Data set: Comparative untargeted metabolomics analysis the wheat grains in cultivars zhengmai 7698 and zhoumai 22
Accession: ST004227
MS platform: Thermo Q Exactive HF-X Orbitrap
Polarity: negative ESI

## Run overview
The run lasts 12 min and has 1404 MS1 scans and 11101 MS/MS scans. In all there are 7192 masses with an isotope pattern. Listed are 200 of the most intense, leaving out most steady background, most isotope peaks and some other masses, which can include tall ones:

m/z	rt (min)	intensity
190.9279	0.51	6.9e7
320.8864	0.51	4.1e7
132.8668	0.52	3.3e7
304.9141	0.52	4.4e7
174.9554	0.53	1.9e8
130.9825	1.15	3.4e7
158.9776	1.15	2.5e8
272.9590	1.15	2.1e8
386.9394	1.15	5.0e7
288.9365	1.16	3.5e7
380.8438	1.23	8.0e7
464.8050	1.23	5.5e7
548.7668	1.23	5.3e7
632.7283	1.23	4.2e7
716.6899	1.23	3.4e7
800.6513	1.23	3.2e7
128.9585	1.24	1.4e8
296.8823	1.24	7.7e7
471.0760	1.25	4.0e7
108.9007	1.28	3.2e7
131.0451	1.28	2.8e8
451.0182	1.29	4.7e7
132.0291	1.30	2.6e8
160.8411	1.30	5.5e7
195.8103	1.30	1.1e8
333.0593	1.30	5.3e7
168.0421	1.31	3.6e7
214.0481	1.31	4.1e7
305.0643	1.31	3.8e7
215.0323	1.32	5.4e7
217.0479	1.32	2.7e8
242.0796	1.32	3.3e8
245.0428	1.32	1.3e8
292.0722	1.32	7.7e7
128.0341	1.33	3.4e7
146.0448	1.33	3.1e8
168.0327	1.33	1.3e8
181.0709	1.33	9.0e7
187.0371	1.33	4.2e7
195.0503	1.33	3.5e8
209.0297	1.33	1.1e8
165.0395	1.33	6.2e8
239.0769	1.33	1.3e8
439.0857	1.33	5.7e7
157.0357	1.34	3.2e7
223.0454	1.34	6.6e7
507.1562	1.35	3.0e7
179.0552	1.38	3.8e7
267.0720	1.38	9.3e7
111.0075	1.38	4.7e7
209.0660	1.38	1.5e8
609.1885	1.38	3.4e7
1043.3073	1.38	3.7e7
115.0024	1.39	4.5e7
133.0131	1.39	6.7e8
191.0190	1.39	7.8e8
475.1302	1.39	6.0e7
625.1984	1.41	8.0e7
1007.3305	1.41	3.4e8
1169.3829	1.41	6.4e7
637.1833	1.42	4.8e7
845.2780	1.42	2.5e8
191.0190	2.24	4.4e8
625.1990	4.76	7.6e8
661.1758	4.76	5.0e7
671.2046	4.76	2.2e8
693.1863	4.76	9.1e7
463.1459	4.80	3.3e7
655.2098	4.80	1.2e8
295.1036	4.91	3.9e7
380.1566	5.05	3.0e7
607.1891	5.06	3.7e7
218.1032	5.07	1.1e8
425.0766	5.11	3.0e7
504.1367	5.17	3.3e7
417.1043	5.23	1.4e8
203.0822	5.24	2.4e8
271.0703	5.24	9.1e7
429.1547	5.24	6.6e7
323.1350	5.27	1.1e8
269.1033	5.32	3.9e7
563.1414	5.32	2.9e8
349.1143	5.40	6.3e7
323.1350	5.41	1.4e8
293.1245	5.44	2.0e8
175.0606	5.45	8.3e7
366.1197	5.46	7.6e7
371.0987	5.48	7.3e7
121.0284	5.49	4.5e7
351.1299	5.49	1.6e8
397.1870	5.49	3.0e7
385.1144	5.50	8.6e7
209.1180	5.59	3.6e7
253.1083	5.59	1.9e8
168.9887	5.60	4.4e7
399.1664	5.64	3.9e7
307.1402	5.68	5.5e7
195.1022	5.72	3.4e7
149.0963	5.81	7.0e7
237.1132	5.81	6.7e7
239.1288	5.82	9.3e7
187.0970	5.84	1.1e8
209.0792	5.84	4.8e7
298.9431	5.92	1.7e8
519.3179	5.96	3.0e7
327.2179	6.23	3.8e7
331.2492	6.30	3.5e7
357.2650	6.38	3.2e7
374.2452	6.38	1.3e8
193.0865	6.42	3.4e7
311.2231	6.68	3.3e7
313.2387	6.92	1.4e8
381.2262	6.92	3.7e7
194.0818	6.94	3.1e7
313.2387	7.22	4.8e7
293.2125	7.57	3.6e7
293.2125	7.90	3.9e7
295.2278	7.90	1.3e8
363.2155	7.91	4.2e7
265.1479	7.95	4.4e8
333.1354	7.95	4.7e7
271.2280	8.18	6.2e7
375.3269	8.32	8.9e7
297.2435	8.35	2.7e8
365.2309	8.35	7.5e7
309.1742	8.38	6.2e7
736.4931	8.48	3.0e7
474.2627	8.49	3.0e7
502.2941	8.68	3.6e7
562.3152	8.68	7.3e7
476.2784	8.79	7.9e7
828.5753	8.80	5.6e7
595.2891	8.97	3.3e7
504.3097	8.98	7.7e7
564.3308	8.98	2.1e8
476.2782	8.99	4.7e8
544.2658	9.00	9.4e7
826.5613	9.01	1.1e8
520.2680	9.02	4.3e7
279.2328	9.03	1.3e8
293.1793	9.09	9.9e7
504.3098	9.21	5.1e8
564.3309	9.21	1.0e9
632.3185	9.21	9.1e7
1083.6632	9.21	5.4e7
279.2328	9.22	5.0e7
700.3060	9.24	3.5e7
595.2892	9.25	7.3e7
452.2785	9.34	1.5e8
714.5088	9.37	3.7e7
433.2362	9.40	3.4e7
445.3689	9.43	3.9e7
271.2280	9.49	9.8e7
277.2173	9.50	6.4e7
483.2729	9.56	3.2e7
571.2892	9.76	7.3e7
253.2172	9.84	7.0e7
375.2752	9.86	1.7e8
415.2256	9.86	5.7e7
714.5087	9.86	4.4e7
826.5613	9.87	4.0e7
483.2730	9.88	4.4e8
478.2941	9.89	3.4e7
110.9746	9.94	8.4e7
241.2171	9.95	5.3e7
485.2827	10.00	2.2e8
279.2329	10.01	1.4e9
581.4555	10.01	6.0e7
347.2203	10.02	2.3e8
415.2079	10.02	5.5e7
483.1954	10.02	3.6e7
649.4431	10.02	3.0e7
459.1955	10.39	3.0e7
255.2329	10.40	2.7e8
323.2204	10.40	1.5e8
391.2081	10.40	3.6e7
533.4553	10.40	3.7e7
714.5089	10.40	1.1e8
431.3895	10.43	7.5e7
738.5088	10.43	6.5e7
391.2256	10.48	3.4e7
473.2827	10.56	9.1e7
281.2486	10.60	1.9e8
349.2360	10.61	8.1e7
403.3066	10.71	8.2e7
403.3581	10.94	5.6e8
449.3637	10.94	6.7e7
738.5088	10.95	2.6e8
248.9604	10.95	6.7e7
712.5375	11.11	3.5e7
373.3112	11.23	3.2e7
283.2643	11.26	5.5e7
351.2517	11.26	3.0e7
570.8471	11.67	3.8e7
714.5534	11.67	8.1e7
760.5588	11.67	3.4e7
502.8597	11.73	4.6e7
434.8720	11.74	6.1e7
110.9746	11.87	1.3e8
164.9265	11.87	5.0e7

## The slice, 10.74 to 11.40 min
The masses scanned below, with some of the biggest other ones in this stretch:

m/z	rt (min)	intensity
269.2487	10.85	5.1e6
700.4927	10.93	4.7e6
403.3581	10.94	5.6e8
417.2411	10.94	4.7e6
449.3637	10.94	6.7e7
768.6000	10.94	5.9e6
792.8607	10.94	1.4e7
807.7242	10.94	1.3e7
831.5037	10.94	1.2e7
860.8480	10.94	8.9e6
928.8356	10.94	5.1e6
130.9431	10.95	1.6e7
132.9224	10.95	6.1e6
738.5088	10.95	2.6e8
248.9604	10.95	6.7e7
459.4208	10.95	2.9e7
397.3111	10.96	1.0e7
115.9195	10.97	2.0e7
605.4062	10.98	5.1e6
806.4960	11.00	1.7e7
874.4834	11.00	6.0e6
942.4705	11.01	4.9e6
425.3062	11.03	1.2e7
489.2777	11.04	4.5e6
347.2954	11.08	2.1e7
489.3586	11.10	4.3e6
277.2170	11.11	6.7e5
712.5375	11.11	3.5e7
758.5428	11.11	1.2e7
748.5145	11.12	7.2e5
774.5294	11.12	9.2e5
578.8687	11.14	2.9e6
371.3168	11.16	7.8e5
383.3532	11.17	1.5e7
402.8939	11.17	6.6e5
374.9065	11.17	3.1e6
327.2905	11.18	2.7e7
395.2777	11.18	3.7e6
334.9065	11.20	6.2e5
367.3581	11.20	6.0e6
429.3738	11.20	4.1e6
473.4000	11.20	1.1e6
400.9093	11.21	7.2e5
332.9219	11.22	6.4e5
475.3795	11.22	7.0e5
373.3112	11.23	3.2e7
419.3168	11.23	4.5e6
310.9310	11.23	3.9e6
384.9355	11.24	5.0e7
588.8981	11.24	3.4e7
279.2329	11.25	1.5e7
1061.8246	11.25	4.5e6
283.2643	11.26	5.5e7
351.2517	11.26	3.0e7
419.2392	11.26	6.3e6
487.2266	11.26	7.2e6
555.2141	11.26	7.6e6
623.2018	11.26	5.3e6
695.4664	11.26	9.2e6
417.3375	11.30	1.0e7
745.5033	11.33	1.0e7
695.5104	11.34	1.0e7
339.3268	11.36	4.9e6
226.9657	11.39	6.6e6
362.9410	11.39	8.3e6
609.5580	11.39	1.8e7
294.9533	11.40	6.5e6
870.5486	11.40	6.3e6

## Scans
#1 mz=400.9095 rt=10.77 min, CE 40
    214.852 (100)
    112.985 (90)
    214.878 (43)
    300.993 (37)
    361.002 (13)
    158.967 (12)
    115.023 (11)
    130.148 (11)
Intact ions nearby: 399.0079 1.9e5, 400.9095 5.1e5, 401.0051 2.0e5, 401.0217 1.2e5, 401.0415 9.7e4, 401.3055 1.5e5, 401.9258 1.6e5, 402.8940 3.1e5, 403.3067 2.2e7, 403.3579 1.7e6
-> Reads as inorganic or metal-containing ion. The spectrum may be mixed.

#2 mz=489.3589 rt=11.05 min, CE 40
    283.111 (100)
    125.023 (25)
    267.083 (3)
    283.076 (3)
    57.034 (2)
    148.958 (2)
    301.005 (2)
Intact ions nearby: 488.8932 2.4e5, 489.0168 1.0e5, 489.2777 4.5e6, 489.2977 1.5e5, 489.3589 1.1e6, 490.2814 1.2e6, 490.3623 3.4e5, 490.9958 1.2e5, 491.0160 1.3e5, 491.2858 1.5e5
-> Ion formula probably C30H49O5-. Much of the strong signal is not assigned to this ion. The spectrum may be mixed.

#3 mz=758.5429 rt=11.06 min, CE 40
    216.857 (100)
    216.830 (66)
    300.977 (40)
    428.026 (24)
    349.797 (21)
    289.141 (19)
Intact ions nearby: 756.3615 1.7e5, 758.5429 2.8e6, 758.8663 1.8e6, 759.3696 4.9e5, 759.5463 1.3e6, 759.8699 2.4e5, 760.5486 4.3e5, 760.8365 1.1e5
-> Ion formula probably C41H76NO11-. This ion alone may not settle the call. Much of the strong signal is not assigned to this ion.

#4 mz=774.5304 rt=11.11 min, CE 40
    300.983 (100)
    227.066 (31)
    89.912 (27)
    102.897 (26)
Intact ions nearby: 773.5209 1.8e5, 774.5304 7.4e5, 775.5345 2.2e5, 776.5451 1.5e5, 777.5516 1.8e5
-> Ion formula probably C41H77NO10P-. Much of the strong signal is not assigned to this ion.

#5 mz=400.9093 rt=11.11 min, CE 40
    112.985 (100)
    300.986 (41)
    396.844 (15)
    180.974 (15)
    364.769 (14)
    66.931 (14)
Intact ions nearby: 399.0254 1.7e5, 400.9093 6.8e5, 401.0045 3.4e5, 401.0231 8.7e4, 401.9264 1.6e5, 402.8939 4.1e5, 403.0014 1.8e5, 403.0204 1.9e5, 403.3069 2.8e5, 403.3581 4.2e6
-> Reads as inorganic or metal-containing ion.

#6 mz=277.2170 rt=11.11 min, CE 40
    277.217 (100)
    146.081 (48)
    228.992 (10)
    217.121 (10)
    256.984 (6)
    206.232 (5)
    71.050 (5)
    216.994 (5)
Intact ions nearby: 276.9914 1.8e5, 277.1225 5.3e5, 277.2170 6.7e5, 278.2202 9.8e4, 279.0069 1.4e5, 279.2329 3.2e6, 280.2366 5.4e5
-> Not annotated. The spectrum may be mixed.

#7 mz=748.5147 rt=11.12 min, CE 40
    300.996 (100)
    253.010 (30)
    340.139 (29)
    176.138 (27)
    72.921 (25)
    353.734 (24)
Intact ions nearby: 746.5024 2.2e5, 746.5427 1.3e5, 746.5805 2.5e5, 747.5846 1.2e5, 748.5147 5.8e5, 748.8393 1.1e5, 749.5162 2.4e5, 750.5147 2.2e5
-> Elutes with scan 3, and together they fit one molecule, C40H75NO9, as [M+HCOO]- there and [M+Cl]- here. The ion is then C40H75ClNO9-.

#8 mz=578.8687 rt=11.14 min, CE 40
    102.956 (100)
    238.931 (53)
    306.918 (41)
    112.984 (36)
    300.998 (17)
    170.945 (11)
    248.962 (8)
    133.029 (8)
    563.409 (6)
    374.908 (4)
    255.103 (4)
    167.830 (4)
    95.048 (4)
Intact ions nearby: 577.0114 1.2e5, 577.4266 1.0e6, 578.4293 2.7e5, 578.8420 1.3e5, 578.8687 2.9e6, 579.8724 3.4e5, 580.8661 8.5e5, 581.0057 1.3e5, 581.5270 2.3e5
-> Reads as inorganic or metal-containing ion.

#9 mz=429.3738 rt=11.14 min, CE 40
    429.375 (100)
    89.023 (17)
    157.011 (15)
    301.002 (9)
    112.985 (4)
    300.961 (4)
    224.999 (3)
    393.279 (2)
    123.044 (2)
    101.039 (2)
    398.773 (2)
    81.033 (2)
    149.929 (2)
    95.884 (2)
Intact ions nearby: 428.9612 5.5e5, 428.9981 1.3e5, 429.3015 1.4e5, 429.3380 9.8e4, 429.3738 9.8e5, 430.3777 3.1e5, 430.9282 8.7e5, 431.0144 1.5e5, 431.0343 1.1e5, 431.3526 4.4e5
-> No confident match or formula.

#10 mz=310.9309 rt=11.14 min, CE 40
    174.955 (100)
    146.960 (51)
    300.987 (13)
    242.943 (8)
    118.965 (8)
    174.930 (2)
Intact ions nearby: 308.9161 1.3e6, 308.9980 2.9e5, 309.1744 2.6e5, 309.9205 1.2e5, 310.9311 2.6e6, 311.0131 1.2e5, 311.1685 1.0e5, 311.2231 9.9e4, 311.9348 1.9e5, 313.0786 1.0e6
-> Reads as inorganic or metal-containing ion.

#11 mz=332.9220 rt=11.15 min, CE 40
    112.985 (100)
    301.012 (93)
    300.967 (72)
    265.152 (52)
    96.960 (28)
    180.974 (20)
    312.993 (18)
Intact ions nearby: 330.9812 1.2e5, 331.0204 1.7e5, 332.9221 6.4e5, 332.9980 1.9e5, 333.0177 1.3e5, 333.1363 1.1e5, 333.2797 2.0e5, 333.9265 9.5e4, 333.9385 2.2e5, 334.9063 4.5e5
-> Reads as inorganic or metal-containing ion.

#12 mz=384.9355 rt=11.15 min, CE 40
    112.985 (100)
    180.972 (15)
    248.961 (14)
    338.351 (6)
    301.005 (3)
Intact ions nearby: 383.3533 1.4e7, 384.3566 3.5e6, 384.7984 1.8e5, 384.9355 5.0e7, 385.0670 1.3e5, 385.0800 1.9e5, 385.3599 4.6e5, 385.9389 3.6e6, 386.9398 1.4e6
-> Likely salt cluster ion: C6O6F9Na2-.

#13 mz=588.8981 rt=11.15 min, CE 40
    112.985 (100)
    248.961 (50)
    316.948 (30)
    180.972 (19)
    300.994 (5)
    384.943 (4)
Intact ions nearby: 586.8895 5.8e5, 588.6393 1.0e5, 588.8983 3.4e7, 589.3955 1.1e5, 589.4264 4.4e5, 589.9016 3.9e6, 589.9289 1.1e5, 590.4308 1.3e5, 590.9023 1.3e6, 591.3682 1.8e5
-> Reads as inorganic or metal-containing ion.

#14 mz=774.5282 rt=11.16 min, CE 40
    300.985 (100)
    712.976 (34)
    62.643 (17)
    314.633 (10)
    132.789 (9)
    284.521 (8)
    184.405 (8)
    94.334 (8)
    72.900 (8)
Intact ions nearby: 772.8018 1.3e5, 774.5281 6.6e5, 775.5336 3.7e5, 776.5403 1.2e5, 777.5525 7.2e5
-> Ion formula probably C41H77NO10P-. This ion alone may not settle the call.

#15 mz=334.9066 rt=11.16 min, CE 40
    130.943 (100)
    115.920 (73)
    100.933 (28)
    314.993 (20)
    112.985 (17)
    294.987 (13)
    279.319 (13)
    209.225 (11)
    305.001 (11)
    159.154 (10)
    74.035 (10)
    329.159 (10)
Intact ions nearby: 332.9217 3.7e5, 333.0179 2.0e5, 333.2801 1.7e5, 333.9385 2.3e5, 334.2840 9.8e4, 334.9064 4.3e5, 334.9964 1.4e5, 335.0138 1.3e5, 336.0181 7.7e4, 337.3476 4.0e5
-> Reads as inorganic or metal-containing ion.

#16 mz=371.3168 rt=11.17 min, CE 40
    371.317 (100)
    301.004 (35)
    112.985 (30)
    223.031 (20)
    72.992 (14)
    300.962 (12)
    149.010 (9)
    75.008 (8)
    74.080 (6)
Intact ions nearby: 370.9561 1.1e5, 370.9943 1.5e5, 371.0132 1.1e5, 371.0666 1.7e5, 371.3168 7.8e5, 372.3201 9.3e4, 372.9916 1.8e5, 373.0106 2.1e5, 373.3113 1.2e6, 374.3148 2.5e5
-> Unassigned.

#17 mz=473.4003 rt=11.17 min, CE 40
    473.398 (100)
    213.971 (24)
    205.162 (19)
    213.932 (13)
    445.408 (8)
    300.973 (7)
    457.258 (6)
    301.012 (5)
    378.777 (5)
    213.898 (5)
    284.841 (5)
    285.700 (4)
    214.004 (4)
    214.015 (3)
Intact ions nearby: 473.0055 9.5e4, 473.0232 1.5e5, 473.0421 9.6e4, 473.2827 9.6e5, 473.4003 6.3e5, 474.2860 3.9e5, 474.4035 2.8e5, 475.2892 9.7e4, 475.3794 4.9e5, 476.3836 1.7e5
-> Ion formula probably C31H53O3-. A better scan would help confirm this. The spectrum may be mixed.

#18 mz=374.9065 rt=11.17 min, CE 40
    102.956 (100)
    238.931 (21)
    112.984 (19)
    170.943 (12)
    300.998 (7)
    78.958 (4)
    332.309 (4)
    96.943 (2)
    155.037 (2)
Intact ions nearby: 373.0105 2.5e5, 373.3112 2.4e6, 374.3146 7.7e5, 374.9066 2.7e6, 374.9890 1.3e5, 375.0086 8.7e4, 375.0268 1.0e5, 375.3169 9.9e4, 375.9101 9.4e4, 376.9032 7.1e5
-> Likely salt cluster ion: C5H5O10ClNa5-.

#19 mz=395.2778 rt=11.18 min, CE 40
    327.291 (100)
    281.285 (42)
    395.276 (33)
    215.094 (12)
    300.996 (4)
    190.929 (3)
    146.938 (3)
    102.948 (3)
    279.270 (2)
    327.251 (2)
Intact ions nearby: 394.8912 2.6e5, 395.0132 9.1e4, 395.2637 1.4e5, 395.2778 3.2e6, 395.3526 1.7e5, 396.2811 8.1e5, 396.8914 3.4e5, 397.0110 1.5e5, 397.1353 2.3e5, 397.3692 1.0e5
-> Ion formula probably C21H40NaO5-. This ion alone may not settle the call.

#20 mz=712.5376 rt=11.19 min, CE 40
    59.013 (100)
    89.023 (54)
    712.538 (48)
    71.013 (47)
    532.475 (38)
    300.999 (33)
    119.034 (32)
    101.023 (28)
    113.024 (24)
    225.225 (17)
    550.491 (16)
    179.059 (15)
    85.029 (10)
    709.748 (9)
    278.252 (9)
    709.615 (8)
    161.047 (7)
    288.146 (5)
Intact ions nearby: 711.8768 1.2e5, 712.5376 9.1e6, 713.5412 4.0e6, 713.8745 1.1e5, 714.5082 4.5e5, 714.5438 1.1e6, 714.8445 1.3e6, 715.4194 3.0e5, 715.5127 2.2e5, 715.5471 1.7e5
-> Elutes with scan 3, and the two masses fit one molecule, C40H75NO9, as [M+HCOO]- there and [M-H]- here. The ion is then C40H74NO9-.
Peak formulas, by exact mass:
712.538 C40H74NO9- precursor
119.034 C4H7O4-
113.024 C5H5O3-
101.023 C4H5O3-
89.023 C3H5O3-
85.029 C4H5O2-
71.013 C3H3O2-
59.013 C2H3O2-

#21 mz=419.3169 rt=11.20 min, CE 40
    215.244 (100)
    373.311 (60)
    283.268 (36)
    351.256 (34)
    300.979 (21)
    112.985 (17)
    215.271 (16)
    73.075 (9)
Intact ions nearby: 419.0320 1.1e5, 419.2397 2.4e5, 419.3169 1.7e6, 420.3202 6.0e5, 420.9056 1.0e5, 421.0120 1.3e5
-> Ion formula probably C26H43O4-. Much of the strong signal is not assigned to this ion.

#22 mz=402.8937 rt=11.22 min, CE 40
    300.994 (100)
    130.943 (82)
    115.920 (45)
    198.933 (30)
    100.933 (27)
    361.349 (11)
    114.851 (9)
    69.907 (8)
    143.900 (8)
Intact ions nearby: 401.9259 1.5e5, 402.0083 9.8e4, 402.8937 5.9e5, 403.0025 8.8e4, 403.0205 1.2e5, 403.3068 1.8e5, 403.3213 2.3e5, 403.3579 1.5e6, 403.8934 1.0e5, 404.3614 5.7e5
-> Reads as inorganic or metal-containing ion. The spectrum may be mixed.

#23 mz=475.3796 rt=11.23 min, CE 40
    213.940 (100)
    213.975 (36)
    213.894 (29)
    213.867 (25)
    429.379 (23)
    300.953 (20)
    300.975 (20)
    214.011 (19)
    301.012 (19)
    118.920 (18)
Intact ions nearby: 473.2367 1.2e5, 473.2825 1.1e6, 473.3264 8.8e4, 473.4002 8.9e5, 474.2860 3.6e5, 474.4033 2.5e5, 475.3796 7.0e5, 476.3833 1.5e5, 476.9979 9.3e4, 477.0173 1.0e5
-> Ion formula probably C30H51O4-. Much of the strong signal is not assigned to this ion.

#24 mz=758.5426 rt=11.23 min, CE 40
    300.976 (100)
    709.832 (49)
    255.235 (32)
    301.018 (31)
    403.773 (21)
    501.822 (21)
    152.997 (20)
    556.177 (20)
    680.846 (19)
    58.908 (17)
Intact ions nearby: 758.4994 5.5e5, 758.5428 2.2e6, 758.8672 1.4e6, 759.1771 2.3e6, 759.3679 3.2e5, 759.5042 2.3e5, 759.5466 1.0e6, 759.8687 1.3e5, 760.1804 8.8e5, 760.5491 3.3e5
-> Elutes with scan 20, and together they fit one molecule, C40H75NO9, as [M-H]- there and [M+HCOO]- here. The ion is then C41H76NO11-.

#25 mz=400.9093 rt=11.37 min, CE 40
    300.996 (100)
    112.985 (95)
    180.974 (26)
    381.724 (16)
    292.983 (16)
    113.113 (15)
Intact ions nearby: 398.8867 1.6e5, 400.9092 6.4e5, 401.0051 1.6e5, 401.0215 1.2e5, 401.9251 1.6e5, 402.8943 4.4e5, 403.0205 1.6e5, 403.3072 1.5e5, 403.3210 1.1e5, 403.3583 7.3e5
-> Reads as inorganic or metal-containing ion. A better scan would help confirm this.

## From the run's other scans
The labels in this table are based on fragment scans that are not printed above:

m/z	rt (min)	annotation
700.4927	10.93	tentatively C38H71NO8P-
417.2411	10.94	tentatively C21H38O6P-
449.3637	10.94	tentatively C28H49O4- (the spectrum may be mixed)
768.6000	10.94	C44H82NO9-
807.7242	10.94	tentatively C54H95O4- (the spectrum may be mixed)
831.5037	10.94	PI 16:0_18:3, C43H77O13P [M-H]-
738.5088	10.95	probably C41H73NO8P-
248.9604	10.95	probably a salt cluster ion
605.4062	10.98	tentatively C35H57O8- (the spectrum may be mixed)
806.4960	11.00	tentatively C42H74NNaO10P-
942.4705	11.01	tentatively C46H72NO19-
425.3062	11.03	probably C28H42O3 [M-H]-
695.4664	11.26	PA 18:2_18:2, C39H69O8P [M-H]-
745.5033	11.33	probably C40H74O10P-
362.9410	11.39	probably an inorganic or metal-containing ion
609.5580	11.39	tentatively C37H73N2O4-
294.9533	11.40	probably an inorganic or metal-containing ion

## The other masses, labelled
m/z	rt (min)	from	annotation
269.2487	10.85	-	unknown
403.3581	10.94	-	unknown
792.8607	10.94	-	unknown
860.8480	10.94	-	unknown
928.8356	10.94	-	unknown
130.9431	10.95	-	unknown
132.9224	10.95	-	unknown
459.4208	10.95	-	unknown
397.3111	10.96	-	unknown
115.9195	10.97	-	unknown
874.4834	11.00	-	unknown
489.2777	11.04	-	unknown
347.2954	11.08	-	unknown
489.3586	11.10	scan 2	tentatively C30H49O5- (the spectrum may be mixed)
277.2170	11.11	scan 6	unknown
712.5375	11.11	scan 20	probably C40H75NO9 [M-H]-
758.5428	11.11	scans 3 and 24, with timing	probably [M+HCOO]- of the molecule that gives 712.5375 (C40H75NO9)
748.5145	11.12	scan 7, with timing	probably [M+Cl]- of the molecule that gives 712.5375 (C40H75NO9)
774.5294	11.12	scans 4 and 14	tentatively C41H77NO10P- (the spectrum may be mixed)
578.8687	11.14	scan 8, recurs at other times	probably an inorganic or metal-containing ion (perhaps background, or a peak's tail)
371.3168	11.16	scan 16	unknown
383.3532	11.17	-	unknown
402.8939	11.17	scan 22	probably an inorganic or metal-containing ion
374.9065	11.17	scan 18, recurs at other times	probably a salt cluster ion (perhaps background, or a peak's tail)
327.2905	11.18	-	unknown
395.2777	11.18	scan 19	tentatively C21H40NaO5-
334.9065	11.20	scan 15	probably an inorganic or metal-containing ion
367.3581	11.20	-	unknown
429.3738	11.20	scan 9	unknown
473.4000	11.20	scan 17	tentatively C31H53O3- (the spectrum may be mixed)
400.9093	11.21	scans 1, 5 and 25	probably an inorganic or metal-containing ion
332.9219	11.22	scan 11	probably an inorganic or metal-containing ion
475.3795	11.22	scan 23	tentatively C30H51O4- (the spectrum may be mixed)
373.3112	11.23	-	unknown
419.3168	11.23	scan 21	tentatively C26H43O4- (the spectrum may be mixed)
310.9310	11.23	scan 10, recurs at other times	probably an inorganic or metal-containing ion (perhaps background, or a peak's tail)
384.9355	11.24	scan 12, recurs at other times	probably a salt cluster ion (perhaps background, or a peak's tail)
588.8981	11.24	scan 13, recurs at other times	probably an inorganic or metal-containing ion (perhaps background, or a peak's tail)
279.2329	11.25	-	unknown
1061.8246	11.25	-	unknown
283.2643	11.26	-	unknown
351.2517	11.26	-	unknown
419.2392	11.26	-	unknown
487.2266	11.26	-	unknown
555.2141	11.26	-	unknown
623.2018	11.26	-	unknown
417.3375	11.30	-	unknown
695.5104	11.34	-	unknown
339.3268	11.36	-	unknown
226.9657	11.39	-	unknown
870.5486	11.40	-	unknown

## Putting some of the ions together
- At 11.11 min, 3 masses probably come from one molecule, C40H75NO9: 712.5375 [M-H]-, 758.5428 [M+HCOO]- and 748.5145 [M+Cl]-.